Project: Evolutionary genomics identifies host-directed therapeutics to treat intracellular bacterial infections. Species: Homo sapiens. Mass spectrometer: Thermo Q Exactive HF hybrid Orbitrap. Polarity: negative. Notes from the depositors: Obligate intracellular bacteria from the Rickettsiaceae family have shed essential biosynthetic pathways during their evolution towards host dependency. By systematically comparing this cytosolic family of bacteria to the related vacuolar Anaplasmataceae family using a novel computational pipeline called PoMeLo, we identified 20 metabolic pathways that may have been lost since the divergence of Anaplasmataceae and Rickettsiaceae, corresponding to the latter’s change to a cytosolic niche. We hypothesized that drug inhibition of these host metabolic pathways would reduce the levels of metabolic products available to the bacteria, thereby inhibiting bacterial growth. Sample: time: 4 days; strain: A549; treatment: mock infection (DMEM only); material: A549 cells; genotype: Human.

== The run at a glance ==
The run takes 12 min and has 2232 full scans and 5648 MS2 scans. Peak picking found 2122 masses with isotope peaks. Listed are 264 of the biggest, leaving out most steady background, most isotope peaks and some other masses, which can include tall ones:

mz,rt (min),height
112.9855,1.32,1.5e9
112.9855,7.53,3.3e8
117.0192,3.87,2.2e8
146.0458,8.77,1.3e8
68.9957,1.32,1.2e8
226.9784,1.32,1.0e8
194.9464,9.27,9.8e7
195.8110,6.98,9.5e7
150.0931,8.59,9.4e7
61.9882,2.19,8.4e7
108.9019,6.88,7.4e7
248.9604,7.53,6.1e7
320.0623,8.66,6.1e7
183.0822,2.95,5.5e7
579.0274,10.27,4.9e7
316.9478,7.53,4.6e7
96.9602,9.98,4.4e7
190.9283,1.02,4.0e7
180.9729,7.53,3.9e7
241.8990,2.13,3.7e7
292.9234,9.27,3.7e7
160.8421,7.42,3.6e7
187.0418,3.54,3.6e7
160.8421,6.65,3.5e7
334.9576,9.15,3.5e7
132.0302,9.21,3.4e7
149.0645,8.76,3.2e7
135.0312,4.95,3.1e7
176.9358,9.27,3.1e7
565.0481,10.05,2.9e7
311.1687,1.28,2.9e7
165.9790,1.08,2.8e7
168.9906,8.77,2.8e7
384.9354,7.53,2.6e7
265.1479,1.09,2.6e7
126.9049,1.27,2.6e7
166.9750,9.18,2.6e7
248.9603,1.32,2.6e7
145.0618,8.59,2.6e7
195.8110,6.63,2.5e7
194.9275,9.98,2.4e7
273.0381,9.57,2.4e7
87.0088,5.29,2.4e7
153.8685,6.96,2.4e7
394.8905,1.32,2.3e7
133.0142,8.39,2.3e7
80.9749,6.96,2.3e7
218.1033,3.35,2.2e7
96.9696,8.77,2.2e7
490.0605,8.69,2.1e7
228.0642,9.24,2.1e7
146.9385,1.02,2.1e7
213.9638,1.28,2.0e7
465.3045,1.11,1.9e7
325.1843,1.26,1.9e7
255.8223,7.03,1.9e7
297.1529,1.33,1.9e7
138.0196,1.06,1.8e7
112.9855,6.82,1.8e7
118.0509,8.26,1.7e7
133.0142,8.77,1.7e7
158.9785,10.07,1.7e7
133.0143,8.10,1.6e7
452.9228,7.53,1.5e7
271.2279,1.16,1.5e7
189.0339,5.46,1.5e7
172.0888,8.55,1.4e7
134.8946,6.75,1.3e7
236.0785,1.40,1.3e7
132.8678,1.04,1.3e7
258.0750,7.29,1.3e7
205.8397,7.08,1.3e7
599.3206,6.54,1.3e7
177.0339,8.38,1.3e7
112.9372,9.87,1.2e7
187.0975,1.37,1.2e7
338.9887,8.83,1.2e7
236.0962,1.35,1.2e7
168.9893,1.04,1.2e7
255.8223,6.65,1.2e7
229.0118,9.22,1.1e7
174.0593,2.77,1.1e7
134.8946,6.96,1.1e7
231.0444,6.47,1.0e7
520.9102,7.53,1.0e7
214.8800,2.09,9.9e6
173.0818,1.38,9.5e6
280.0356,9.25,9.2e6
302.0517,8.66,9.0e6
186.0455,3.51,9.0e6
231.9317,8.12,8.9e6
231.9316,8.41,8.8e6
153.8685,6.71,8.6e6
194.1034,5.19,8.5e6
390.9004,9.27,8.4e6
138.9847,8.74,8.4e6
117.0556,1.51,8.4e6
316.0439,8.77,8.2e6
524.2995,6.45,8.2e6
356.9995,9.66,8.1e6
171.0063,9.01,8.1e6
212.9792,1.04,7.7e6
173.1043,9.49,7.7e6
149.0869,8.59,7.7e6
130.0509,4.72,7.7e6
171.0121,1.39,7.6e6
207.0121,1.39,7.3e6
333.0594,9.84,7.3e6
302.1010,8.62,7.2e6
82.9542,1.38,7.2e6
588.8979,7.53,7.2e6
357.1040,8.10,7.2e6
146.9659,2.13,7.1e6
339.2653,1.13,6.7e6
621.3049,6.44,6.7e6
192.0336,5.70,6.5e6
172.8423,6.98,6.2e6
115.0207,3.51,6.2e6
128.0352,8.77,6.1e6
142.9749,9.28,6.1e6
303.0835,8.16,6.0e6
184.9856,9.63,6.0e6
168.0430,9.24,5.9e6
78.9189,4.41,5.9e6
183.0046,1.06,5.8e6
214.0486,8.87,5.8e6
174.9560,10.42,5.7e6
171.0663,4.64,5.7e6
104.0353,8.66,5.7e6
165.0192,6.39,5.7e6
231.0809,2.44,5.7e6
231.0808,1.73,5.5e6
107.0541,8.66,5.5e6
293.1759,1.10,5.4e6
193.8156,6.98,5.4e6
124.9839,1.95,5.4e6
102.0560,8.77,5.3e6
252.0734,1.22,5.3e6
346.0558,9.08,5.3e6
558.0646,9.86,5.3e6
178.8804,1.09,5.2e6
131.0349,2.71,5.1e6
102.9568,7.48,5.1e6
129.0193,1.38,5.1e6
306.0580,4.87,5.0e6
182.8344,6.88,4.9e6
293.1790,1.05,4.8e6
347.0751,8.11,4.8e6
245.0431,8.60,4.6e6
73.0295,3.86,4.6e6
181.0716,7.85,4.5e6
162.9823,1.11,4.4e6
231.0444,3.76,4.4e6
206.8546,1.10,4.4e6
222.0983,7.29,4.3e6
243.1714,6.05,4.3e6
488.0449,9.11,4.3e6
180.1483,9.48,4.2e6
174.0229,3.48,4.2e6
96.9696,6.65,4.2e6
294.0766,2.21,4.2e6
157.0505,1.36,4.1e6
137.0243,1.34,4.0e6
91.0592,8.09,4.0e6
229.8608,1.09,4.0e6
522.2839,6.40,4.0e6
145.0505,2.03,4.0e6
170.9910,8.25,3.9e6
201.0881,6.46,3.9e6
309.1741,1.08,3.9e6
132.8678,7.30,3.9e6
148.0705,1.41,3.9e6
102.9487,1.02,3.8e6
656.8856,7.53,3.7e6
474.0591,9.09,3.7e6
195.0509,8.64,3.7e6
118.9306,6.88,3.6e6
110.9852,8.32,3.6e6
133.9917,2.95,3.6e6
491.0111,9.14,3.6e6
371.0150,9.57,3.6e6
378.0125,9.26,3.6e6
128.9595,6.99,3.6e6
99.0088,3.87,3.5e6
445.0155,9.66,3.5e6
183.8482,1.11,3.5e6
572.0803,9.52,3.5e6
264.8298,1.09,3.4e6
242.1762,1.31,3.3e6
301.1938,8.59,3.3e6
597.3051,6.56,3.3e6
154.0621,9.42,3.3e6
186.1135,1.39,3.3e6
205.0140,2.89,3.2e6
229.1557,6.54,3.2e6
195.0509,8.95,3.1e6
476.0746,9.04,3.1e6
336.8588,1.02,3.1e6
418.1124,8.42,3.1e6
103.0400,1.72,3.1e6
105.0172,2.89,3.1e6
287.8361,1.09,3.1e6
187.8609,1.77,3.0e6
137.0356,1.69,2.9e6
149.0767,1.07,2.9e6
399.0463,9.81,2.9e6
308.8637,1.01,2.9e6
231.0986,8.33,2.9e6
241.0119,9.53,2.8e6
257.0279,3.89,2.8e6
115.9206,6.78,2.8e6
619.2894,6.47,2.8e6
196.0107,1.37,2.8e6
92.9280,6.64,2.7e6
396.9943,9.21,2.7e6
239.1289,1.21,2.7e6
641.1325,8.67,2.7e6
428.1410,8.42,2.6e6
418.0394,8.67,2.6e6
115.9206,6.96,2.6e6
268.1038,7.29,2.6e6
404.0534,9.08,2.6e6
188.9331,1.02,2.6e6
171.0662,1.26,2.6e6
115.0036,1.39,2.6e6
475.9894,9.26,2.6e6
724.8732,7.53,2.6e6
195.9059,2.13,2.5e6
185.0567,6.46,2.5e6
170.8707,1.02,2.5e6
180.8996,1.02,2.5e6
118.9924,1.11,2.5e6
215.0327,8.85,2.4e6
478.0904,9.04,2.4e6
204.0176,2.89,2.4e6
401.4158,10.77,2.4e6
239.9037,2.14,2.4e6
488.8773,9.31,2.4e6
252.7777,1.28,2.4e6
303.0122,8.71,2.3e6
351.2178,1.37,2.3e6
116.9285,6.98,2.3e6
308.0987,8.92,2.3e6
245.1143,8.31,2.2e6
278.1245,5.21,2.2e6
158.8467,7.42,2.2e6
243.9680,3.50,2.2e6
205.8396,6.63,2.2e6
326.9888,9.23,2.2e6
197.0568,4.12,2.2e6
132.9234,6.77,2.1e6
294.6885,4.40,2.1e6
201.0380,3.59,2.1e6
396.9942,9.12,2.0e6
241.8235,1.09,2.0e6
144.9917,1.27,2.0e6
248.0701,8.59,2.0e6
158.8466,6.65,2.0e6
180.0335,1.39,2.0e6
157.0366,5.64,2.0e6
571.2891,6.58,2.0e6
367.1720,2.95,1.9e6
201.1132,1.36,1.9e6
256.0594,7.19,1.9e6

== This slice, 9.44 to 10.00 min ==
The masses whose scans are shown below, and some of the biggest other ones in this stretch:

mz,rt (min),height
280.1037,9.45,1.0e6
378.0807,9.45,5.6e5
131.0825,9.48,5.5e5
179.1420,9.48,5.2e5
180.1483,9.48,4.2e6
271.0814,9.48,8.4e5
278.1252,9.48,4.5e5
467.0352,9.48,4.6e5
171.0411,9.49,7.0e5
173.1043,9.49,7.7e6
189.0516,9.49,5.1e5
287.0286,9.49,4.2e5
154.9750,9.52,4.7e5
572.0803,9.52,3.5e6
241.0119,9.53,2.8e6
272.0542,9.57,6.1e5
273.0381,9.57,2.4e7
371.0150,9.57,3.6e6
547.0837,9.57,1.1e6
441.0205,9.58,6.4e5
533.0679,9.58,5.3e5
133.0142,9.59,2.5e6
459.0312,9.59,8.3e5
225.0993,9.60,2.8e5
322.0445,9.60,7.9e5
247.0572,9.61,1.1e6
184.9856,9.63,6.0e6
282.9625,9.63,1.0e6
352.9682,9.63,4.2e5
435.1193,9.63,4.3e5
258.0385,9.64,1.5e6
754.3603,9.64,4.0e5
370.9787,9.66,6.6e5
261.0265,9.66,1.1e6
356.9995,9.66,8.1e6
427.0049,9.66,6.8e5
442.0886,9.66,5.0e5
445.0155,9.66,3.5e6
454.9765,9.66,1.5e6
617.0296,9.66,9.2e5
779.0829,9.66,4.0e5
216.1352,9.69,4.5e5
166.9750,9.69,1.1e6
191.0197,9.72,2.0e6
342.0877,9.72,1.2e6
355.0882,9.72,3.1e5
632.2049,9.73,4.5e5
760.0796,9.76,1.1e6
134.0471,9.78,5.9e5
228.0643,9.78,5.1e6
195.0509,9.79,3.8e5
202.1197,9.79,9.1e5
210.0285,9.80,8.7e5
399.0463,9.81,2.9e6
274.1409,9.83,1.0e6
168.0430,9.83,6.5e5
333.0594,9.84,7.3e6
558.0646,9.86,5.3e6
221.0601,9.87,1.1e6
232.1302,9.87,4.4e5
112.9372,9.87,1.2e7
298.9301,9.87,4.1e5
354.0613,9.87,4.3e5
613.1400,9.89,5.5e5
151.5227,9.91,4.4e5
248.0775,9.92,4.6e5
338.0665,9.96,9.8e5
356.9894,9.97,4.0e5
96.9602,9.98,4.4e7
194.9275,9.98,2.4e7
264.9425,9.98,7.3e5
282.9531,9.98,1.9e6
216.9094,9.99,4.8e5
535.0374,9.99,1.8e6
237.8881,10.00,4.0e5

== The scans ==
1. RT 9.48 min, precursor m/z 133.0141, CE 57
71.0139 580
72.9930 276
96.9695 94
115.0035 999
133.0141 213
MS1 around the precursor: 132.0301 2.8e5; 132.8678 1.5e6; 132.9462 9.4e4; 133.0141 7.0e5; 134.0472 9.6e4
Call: Ion formula C4H5O5-; adduct and structure open.
Fragment ions: 133.0141 = C4H5O5- precursor; 115.0035 = C4H3O4- (H2O lost); 72.9930 = C2HO3- (C2H4O2 lost); 71.0139 = C3H3O2- (CH2O3 lost)

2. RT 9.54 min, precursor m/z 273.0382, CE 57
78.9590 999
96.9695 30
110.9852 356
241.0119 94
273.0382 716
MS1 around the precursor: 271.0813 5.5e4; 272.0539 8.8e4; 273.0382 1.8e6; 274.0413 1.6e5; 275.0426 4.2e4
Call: C7H14O9P-; most likely C7H15O9P as [M-H]-. No structure assigned.
Fragment ions: 273.0382 = C7H14O9P- precursor; 241.0119 = C6H10O8P- (CH4O lost); 110.9852 = CH4O4P-; 78.9590 = O3P-
Possible structures for C7H15O9P [M-H]- (probability): COP(=O)(O)OC1C(O)C(O)C(O)C(O)C1O, p=48%; COP(=O)(O)OC1OC(CO)C(O)C(O)C1O, p=9%; COC1C(O)C(O)C(O)C(O)C1OP(=O)(O)O, p=4%; something else, p=39%

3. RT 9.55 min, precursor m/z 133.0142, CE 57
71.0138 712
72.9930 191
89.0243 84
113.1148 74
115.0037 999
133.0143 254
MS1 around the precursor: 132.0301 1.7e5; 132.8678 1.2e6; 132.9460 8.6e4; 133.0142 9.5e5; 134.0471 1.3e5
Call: Ion formula C4H5O5-; adduct and structure open.
Fragment ions: 133.0143 = C4H5O5- precursor; 115.0037 = C4H3O4- (H2O lost); 89.0243 = C3H5O3- (CO2 lost); 72.9930 = C2HO3- (C2H4O2 lost); 71.0138 = C3H3O2- (CH2O3 lost)

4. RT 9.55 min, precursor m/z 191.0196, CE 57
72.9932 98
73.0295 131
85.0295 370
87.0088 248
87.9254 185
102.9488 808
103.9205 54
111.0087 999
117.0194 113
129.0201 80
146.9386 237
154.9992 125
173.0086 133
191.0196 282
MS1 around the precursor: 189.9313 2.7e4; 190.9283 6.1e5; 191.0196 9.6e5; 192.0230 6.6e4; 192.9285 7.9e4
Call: C6H7O7-; most likely C6H8O7 as [M-H]-. No structure assigned. Class: Carboxylic acids and derivatives.
Fragment ions: 191.0196 = C6H7O7- precursor; 173.0086 = C6H5O6- (H2O lost); 129.0201 = C5H5O4- (CH2O3 lost); 117.0194 = C4H5O4- (C2H2O3 lost); 111.0087 = C5H3O3- (CH4O4 lost); 87.0088 = C3H3O3-; 85.0295 = C4H5O2-; 73.0295 = C3H5O2-; 72.9932 = C2HO3-
Possible structures for C6H8O7 [M-H]- (probability): Citric acid, O=C(O)CC(O)(CC(=O)O)C(=O)O, p=28%; Isocitric acid, O=C(O)CC(C(=O)O)C(O)C(=O)O, p=14%; 2-(dioxiran-3-ylmethyl)-2-hydroxybutanedioic acid, O=C(O)CC(O)(CC1OO1)C(=O)O, p=3%; something else, p=55%

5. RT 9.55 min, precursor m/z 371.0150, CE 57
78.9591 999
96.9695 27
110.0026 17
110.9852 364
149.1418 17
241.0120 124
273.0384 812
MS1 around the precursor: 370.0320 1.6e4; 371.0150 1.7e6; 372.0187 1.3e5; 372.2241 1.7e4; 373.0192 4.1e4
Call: C7H17O13P2-; most likely C7H18O13P2 as [M-H]-. No structure assigned.
Fragment ions: 273.0384 = C7H14O9P- (H3PO4 lost); 241.0120 = C6H10O8P-; 110.9852 = CH4O4P-; 78.9591 = O3P-

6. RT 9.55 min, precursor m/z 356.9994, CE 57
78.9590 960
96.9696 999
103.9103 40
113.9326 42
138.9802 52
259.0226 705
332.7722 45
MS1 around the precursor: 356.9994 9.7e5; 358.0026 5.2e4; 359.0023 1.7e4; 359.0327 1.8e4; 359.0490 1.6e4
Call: Ion formula C6H15O13P2-; adduct and structure open.
Fragment ions: 259.0226 = C6H12O9P- (H3PO4 lost); 138.9802 = C2H4O5P-; 96.9696 = H2O4P-; 78.9590 = O3P-

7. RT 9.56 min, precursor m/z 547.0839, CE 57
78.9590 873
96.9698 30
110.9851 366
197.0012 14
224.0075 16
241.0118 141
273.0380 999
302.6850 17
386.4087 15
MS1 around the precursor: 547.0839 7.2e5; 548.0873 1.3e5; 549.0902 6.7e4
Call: Elutes with scan 2, and the two masses fit one molecule, C7H15O9P, as [M-H]- there and [2M-H]- here. So this ion is probably C14H29O18P2-.
Fragment ions: 273.0380 = C7H14O9P-; 241.0118 = C6H10O8P-; 110.9851 = CH4O4P-; 78.9590 = O3P-

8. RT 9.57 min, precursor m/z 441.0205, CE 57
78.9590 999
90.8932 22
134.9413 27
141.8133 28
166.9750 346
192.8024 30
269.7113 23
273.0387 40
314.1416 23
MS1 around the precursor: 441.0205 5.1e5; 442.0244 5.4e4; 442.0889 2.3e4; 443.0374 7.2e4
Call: Likely inorganic or metal-containing ion.

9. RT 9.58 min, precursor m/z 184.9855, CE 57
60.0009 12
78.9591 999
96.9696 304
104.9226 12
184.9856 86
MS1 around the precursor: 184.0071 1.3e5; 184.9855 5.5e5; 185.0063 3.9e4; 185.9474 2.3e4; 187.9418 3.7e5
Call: C3H6O7P-; most likely C3H7O7P as [M-H]-. No structure assigned.
Fragment ions: 184.9856 = C3H6O7P- precursor; 96.9696 = H2O4P- (C3H4O3 lost); 78.9591 = O3P-

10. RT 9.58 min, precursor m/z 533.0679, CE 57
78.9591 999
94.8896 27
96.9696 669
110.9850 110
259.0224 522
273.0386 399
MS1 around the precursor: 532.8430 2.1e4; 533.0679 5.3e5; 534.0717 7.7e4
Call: Likely inorganic or metal-containing ion.

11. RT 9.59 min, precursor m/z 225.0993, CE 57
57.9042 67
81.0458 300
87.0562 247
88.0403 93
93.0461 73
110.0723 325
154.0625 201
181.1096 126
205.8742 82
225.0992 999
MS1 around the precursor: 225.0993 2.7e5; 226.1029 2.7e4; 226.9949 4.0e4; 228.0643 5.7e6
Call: C9H13N4O3-; most likely C9H14N4O3 as [M-H]-. No structure assigned. Class: Carboxylic acids and derivatives.
Fragment ions: 225.0992 = C9H13N4O3- precursor; 181.1096 = C8H13N4O- (CO2 lost); 154.0625 = C6H8N3O2- (C3H5NO lost); 110.0723 = C5H8N3-; 93.0461 = C5H5N2-; 88.0403 = C3H6NO2-; 87.0562 = C3H7N2O-; 81.0458 = C4H5N2-
Possible structures for C9H14N4O3 [M-H]- (probability): Alanylhistidine, CC(N)C(=O)NC(Cc1cnc[nH]1)C(=O)O, p=42%; Carnosine, NCCC(=O)NC(Cc1cnc[nH]1)C(=O)O, p=34%; something else, p=24%

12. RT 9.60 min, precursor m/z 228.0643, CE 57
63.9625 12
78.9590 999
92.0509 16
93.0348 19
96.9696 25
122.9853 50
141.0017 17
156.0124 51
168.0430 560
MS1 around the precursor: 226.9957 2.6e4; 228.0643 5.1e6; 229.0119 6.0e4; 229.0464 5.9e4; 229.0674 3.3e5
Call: Ion formula C6H15NO6P-; adduct and structure open.
Fragment ions: 168.0430 = C4H11NO4P- (C2H4O2 lost); 122.9853 = C2H4O4P-; 78.9590 = O3P-

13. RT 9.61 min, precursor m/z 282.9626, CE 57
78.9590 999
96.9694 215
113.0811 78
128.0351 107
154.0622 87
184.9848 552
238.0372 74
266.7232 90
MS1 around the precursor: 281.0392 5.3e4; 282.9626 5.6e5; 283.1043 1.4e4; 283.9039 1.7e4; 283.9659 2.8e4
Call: Ion formula C3H9O11P2-; adduct and structure open. Another ion of the same compound would help confirm this.
Fragment ions: 184.9848 = C3H6O7P- (H3PO4 lost); 96.9694 = H2O4P-; 78.9590 = O3P-

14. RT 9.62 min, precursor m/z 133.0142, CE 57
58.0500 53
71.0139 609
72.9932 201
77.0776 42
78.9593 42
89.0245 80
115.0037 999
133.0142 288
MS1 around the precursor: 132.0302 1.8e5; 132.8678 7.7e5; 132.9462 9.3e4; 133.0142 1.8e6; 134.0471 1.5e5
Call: Ion formula C4H5O5-; adduct and structure open. Class: Hydroxy acids and derivatives.
Fragment ions: 133.0142 = C4H5O5- precursor; 115.0037 = C4H3O4- (H2O lost); 89.0245 = C3H5O3- (CO2 lost); 72.9932 = C2HO3- (C2H4O2 lost); 71.0139 = C3H3O2- (CH2O3 lost)

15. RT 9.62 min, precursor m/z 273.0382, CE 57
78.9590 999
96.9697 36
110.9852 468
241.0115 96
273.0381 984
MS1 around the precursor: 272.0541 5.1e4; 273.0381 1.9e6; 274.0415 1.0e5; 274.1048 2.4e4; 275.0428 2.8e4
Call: C7H14O9P-; most likely C7H15O9P as [M-H]-. No structure assigned.
Fragment ions: 273.0381 = C7H14O9P- precursor; 241.0115 = C6H10O8P- (CH4O lost); 110.9852 = CH4O4P-; 78.9590 = O3P-
Possible structures for C7H15O9P [M-H]- (probability): COP(=O)(O)OC1C(O)C(O)C(O)C(O)C1O, p=48%; COP(=O)(O)OC1OC(CO)C(O)C(O)C1O, p=9%; COC1C(O)C(O)C(O)C(O)C1OP(=O)(O)O, p=4%; something else, p=39%

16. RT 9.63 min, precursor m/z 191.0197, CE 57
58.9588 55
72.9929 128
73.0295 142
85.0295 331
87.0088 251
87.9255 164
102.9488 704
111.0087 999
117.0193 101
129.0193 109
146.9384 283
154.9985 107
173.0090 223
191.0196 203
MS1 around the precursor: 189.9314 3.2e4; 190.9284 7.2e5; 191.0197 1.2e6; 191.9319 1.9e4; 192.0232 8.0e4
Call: C6H7O7-; most likely C6H8O7 as [M-H]-. No structure assigned.
Fragment ions: 191.0196 = C6H7O7- precursor; 173.0090 = C6H5O6- (H2O lost); 129.0193 = C5H5O4- (CH2O3 lost); 117.0193 = C4H5O4- (C2H2O3 lost); 111.0087 = C5H3O3- (CH4O4 lost); 87.0088 = C3H3O3-; 85.0295 = C4H5O2-; 73.0295 = C3H5O2-; 72.9929 = C2HO3-
Possible structures for C6H8O7 [M-H]- (probability): Citric acid, O=C(O)CC(O)(CC(=O)O)C(=O)O, p=28%; Isocitric acid, O=C(O)CC(C(=O)O)C(O)C(=O)O, p=14%; 2-(dioxiran-3-ylmethyl)-2-hydroxybutanedioic acid, O=C(O)CC(O)(CC1OO1)C(=O)O, p=3%; something else, p=55%

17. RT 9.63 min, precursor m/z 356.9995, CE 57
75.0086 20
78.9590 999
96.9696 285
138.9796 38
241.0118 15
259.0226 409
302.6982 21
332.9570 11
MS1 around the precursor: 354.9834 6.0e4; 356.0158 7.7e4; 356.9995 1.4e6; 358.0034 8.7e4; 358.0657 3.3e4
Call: Ion formula C6H15O13P2-; adduct and structure open.
Fragment ions: 259.0226 = C6H12O9P- (H3PO4 lost); 96.9696 = H2O4P-; 78.9590 = O3P-

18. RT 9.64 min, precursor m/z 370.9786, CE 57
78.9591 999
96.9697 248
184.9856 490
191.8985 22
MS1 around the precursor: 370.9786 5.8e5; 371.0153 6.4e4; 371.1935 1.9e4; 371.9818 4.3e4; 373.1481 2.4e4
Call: Elutes with scan 9, and the two masses fit one molecule, C3H7O7P, as [M-H]- there and [2M-H]- here. So this ion is probably C6H13O14P2-.
Fragment ions: 184.9856 = C3H6O7P-; 96.9697 = H2O4P-; 78.9591 = O3P-

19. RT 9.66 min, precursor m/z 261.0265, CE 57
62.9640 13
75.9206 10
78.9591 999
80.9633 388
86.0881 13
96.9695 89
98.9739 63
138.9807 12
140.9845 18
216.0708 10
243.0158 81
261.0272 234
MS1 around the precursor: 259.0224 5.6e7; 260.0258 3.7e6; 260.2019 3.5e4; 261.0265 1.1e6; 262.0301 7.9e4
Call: Likely inorganic or metal-containing ion.

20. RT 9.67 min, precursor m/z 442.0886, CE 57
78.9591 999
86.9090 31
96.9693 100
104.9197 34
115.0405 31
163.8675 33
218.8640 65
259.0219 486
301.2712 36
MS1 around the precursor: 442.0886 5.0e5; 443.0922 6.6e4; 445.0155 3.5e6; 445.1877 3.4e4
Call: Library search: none. Candidate ion formulas, none certain: C11H26NO13P2-, score 0.64. If C11H26NO13P2-: peaks explained: 259.0219 C6H12O9P-, 96.9693 H2O4P-, 78.9591 O3P-.

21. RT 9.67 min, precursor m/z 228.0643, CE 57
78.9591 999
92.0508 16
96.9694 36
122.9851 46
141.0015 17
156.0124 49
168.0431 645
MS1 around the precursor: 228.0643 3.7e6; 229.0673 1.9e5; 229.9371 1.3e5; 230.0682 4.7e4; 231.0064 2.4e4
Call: Ion formula C6H15NO6P-; adduct and structure open.
Fragment ions: 168.0431 = C4H11NO4P- (C2H4O2 lost); 122.9851 = C2H4O4P-; 78.9591 = O3P-

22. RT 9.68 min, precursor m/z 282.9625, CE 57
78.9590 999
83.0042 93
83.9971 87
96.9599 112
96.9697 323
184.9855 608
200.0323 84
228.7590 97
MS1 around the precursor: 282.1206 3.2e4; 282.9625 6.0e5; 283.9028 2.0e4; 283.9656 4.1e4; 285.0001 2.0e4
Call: Likely inorganic or metal-containing ion. A better scan would help confirm this.

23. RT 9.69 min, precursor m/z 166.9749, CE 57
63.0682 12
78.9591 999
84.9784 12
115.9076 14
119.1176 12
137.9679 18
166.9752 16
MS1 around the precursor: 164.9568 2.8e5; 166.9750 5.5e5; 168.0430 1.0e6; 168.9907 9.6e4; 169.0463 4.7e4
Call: C3H4O6P-; most likely C3H5O6P as [M-H]-. No structure assigned.
Fragment ions: 166.9752 = C3H4O6P- precursor; 78.9591 = O3P- (C3H4O3 lost)
Possible structures for C3H5O6P [M-H]- (probability): Phosphoenolpyruvate, C=C(OP(=O)(O)O)C(=O)O, p=11%; phosphono 2-oxopropanoate, CC(=O)C(=O)OP(=O)(O)O, p=3%; something else, p=86%

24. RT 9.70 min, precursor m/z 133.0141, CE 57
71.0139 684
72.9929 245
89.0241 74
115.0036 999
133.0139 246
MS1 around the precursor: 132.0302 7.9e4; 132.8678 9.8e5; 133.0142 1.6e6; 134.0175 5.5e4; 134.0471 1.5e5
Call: Ion formula C4H5O5-; adduct and structure open. Class: Hydroxy acids and derivatives.
Fragment ions: 133.0139 = C4H5O5- precursor; 115.0036 = C4H3O4- (H2O lost); 89.0241 = C3H5O3- (CO2 lost); 72.9929 = C2HO3- (C2H4O2 lost); 71.0139 = C3H3O2- (CH2O3 lost)

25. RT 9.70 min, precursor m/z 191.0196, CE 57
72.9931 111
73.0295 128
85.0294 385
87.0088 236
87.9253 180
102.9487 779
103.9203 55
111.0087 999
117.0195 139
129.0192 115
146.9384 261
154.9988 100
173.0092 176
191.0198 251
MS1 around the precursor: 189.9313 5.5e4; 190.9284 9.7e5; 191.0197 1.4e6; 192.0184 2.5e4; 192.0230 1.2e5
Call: C6H7O7-; most likely C6H8O7 as [M-H]-. No structure assigned. Class: Carboxylic acids and derivatives.
Fragment ions: 191.0198 = C6H7O7- precursor; 173.0092 = C6H5O6- (H2O lost); 129.0192 = C5H5O4- (CH2O3 lost); 117.0195 = C4H5O4- (C2H2O3 lost); 111.0087 = C5H3O3- (CH4O4 lost); 87.0088 = C3H3O3-; 85.0294 = C4H5O2-; 73.0295 = C3H5O2-; 72.9931 = C2HO3-
Possible structures for C6H8O7 [M-H]- (probability): Citric acid, O=C(O)CC(O)(CC(=O)O)C(=O)O, p=28%; Isocitric acid, O=C(O)CC(C(=O)O)C(O)C(=O)O, p=14%; 2-(dioxiran-3-ylmethyl)-2-hydroxybutanedioic acid, O=C(O)CC(O)(CC1OO1)C(=O)O, p=3%; something else, p=55%

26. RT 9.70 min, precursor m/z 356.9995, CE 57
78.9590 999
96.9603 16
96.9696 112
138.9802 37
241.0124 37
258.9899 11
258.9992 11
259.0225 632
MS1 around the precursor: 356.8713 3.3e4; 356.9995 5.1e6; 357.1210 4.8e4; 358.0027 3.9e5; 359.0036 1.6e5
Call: C6H15O13P2-; most likely C6H16O13P2 as [M-H]-. No structure assigned.
Fragment ions: 259.0225 = C6H12O9P- (H3PO4 lost); 96.9696 = H2O4P-; 78.9590 = O3P-
Possible structures for C6H16O13P2 [M-H]- (probability): O=P(O)(O)OCC(O)C(O)C(O)C(O)C(O)OP(=O)(O)O (in silico), p=14%; O=P(O)(O)OCC(O)C(O)C(O)C(O)(O)COP(=O)(O)O (in silico), p=3%; something else, p=83%

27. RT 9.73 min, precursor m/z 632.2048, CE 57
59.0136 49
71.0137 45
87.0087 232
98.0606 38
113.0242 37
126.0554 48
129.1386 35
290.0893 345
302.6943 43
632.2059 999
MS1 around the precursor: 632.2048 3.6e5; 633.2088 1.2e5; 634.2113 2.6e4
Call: Ion formula C23H38NO19-; adduct and structure open.
Fragment ions: 632.2059 = C23H38NO19- precursor; 126.0554 = C6H8NO2-; 113.0242 = C5H5O3-; 98.0606 = C5H8NO-; 87.0087 = C3H3O3-; 71.0137 = C3H3O2-; 59.0136 = C2H3O2-

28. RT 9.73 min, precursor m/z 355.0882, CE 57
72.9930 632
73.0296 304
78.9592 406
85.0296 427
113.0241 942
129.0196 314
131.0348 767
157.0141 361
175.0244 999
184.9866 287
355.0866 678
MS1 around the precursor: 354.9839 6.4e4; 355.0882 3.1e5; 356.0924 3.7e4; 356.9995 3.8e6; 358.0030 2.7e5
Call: Ion formula C12H19O12-; adduct and structure open.
Fragment ions: 355.0866 = C12H19O12- precursor; 175.0244 = C6H7O6-; 157.0141 = C6H5O5-; 131.0348 = C5H7O4-; 129.0196 = C5H5O4-; 113.0241 = C5H5O3-; 85.0296 = C4H5O2-; 73.0296 = C3H5O2-; 72.9930 = C2HO3-

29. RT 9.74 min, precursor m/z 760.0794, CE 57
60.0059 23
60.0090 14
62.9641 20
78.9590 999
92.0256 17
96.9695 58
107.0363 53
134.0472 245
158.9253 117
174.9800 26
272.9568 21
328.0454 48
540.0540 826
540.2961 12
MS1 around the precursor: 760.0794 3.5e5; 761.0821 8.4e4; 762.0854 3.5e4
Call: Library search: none. No confident formula.

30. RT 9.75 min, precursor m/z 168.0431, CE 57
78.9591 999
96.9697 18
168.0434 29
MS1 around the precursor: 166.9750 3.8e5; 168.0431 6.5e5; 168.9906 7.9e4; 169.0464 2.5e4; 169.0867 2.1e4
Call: C4H11NO4P-; most likely C4H12NO4P as [M-H]-. No structure assigned.
Fragment ions: 168.0434 = C4H11NO4P- precursor; 78.9591 = O3P- (C4H11NO lost)
Possible structures for C4H12NO4P [M-H]- (probability): Demanyl phosphate, CN(C)CCOP(=O)(O)O, p=46%; 2-(ethylamino)ethyl dihydrogen phosphate, CCNCCOP(=O)(O)O, p=9%; (2-amino-2-methylpropyl) dihydrogen phosphate, CC(C)(N)COP(=O)(O)O, p=3%; something else, p=42%

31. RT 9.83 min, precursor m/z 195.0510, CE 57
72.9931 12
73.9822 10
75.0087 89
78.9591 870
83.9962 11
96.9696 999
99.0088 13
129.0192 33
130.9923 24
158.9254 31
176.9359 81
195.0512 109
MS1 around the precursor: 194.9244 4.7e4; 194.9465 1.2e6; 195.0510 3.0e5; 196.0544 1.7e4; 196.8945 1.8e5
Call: Best ion formula, uncertain: C6H11O7-. This spectrum alone may not be enough to confirm it. Some main peaks are unassigned, so the spectrum may be mixed. The spectrum may be mixed.

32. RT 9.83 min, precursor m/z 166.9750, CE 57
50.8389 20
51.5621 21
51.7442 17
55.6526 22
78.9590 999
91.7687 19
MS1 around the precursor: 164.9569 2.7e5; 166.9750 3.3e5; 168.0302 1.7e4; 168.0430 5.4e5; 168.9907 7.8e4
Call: C3H4O6P-; most likely C3H5O6P as [M-H]-. No structure assigned. A better scan would help confirm this.
Fragment ions: 78.9590 = O3P- (C3H4O3 lost)
Possible structures for C3H5O6P [M-H]- (probability): Phosphoenolpyruvate, C=C(OP(=O)(O)O)C(=O)O, p=29%; Phosphonopyruvate, O=C(O)C(=O)CP(=O)(O)O, p=3%; phosphono 2-hydroxyprop-2-enoate, C=C(O)C(=O)OP(=O)(O)O, p=3%; something else, p=65%

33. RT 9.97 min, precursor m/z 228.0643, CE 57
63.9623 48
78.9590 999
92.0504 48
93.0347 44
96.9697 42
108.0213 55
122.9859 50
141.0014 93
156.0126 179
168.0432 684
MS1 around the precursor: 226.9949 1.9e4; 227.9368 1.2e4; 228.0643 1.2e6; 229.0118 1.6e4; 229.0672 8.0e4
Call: Ion formula C6H15NO6P-; adduct and structure open.
Fragment ions: 168.0432 = C4H11NO4P- (C2H4O2 lost); 122.9859 = C2H4O4P-; 96.9697 = H2O4P-; 93.0347 = C6H5O-; 92.0504 = C6H6N-; 78.9590 = O3P-

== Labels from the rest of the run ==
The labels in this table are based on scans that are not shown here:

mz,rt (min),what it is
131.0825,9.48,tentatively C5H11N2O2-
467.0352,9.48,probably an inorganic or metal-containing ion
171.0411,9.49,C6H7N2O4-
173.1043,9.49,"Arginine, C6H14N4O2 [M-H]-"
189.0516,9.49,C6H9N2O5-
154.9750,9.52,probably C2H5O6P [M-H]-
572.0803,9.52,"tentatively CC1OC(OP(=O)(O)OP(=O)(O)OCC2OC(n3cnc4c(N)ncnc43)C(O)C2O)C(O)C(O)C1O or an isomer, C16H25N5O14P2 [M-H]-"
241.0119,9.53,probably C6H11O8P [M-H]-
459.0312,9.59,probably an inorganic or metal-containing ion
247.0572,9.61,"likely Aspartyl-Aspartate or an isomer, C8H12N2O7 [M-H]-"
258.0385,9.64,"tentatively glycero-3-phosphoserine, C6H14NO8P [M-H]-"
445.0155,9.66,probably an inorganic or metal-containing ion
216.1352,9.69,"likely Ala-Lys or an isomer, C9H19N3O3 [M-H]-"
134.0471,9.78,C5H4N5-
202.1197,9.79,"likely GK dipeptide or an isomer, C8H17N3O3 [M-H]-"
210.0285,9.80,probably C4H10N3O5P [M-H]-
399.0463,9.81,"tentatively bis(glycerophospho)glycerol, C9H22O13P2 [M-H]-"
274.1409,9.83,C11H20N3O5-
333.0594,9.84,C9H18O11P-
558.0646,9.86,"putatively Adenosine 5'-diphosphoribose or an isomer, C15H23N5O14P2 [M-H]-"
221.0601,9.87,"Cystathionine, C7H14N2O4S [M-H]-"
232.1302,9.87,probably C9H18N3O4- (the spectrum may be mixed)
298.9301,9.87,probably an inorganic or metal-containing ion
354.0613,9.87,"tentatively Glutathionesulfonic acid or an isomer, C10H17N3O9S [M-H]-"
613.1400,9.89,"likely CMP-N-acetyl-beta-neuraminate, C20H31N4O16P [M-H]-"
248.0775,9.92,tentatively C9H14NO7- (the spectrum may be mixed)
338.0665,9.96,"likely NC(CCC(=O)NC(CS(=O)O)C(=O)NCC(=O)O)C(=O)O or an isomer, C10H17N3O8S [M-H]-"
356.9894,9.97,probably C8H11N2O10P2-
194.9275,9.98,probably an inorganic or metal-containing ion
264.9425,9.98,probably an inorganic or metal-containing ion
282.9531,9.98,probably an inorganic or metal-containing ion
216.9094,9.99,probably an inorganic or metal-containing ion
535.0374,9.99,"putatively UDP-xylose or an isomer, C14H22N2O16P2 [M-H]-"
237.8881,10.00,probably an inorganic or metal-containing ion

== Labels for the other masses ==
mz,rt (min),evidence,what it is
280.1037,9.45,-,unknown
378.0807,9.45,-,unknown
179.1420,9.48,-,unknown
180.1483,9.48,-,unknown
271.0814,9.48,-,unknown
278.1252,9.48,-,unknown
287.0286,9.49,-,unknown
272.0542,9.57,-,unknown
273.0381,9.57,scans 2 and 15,probably C7H15O9P [M-H]-
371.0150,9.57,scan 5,probably C7H18O13P2 [M-H]-
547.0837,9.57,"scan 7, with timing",probably [2M-H]- of the molecule that gives 273.0381 (C7H15O9P)
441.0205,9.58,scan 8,probably an inorganic or metal-containing ion
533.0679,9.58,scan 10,probably an inorganic or metal-containing ion
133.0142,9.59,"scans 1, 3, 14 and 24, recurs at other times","C4H5O5- (perhaps background, or a peak's tail)"
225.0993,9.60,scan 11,probably C9H14N4O3 [M-H]-
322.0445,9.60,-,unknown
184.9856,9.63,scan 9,probably C3H7O7P [M-H]-
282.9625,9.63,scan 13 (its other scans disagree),probably C3H9O11P2-
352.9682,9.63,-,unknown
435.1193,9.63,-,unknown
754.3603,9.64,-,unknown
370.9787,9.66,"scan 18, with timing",probably [2M-H]- of the molecule that gives 184.9856 (C3H7O7P)
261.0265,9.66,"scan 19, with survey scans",probably an isotope peak of 259.0224
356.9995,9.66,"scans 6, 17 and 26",probably C6H16O13P2 [M-H]-
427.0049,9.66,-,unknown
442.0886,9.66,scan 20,unknown
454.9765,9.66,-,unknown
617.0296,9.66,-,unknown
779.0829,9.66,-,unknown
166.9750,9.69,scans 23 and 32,probably C3H5O6P [M-H]-
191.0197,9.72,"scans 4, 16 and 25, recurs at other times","probably C6H8O7 [M-H]- (perhaps background, or a peak's tail)"
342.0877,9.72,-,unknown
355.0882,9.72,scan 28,C12H19O12-
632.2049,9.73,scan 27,C23H38NO19-
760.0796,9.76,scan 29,unknown
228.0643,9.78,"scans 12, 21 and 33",C6H15NO6P-
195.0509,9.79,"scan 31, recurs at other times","tentatively C6H11O7- (the spectrum may be mixed) (perhaps background, or a peak's tail)"
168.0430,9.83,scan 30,probably C4H12NO4P [M-H]-
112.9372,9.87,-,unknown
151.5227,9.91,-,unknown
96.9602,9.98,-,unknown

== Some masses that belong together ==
- At 9.57 min, 2 masses probably come from one molecule, C7H15O9P: 273.0381 [M-H]- and 547.0837 [2M-H]-.
- At 9.63 min, 2 masses probably come from one molecule, C3H7O7P: 184.9856 [M-H]- and 370.9787 [2M-H]-.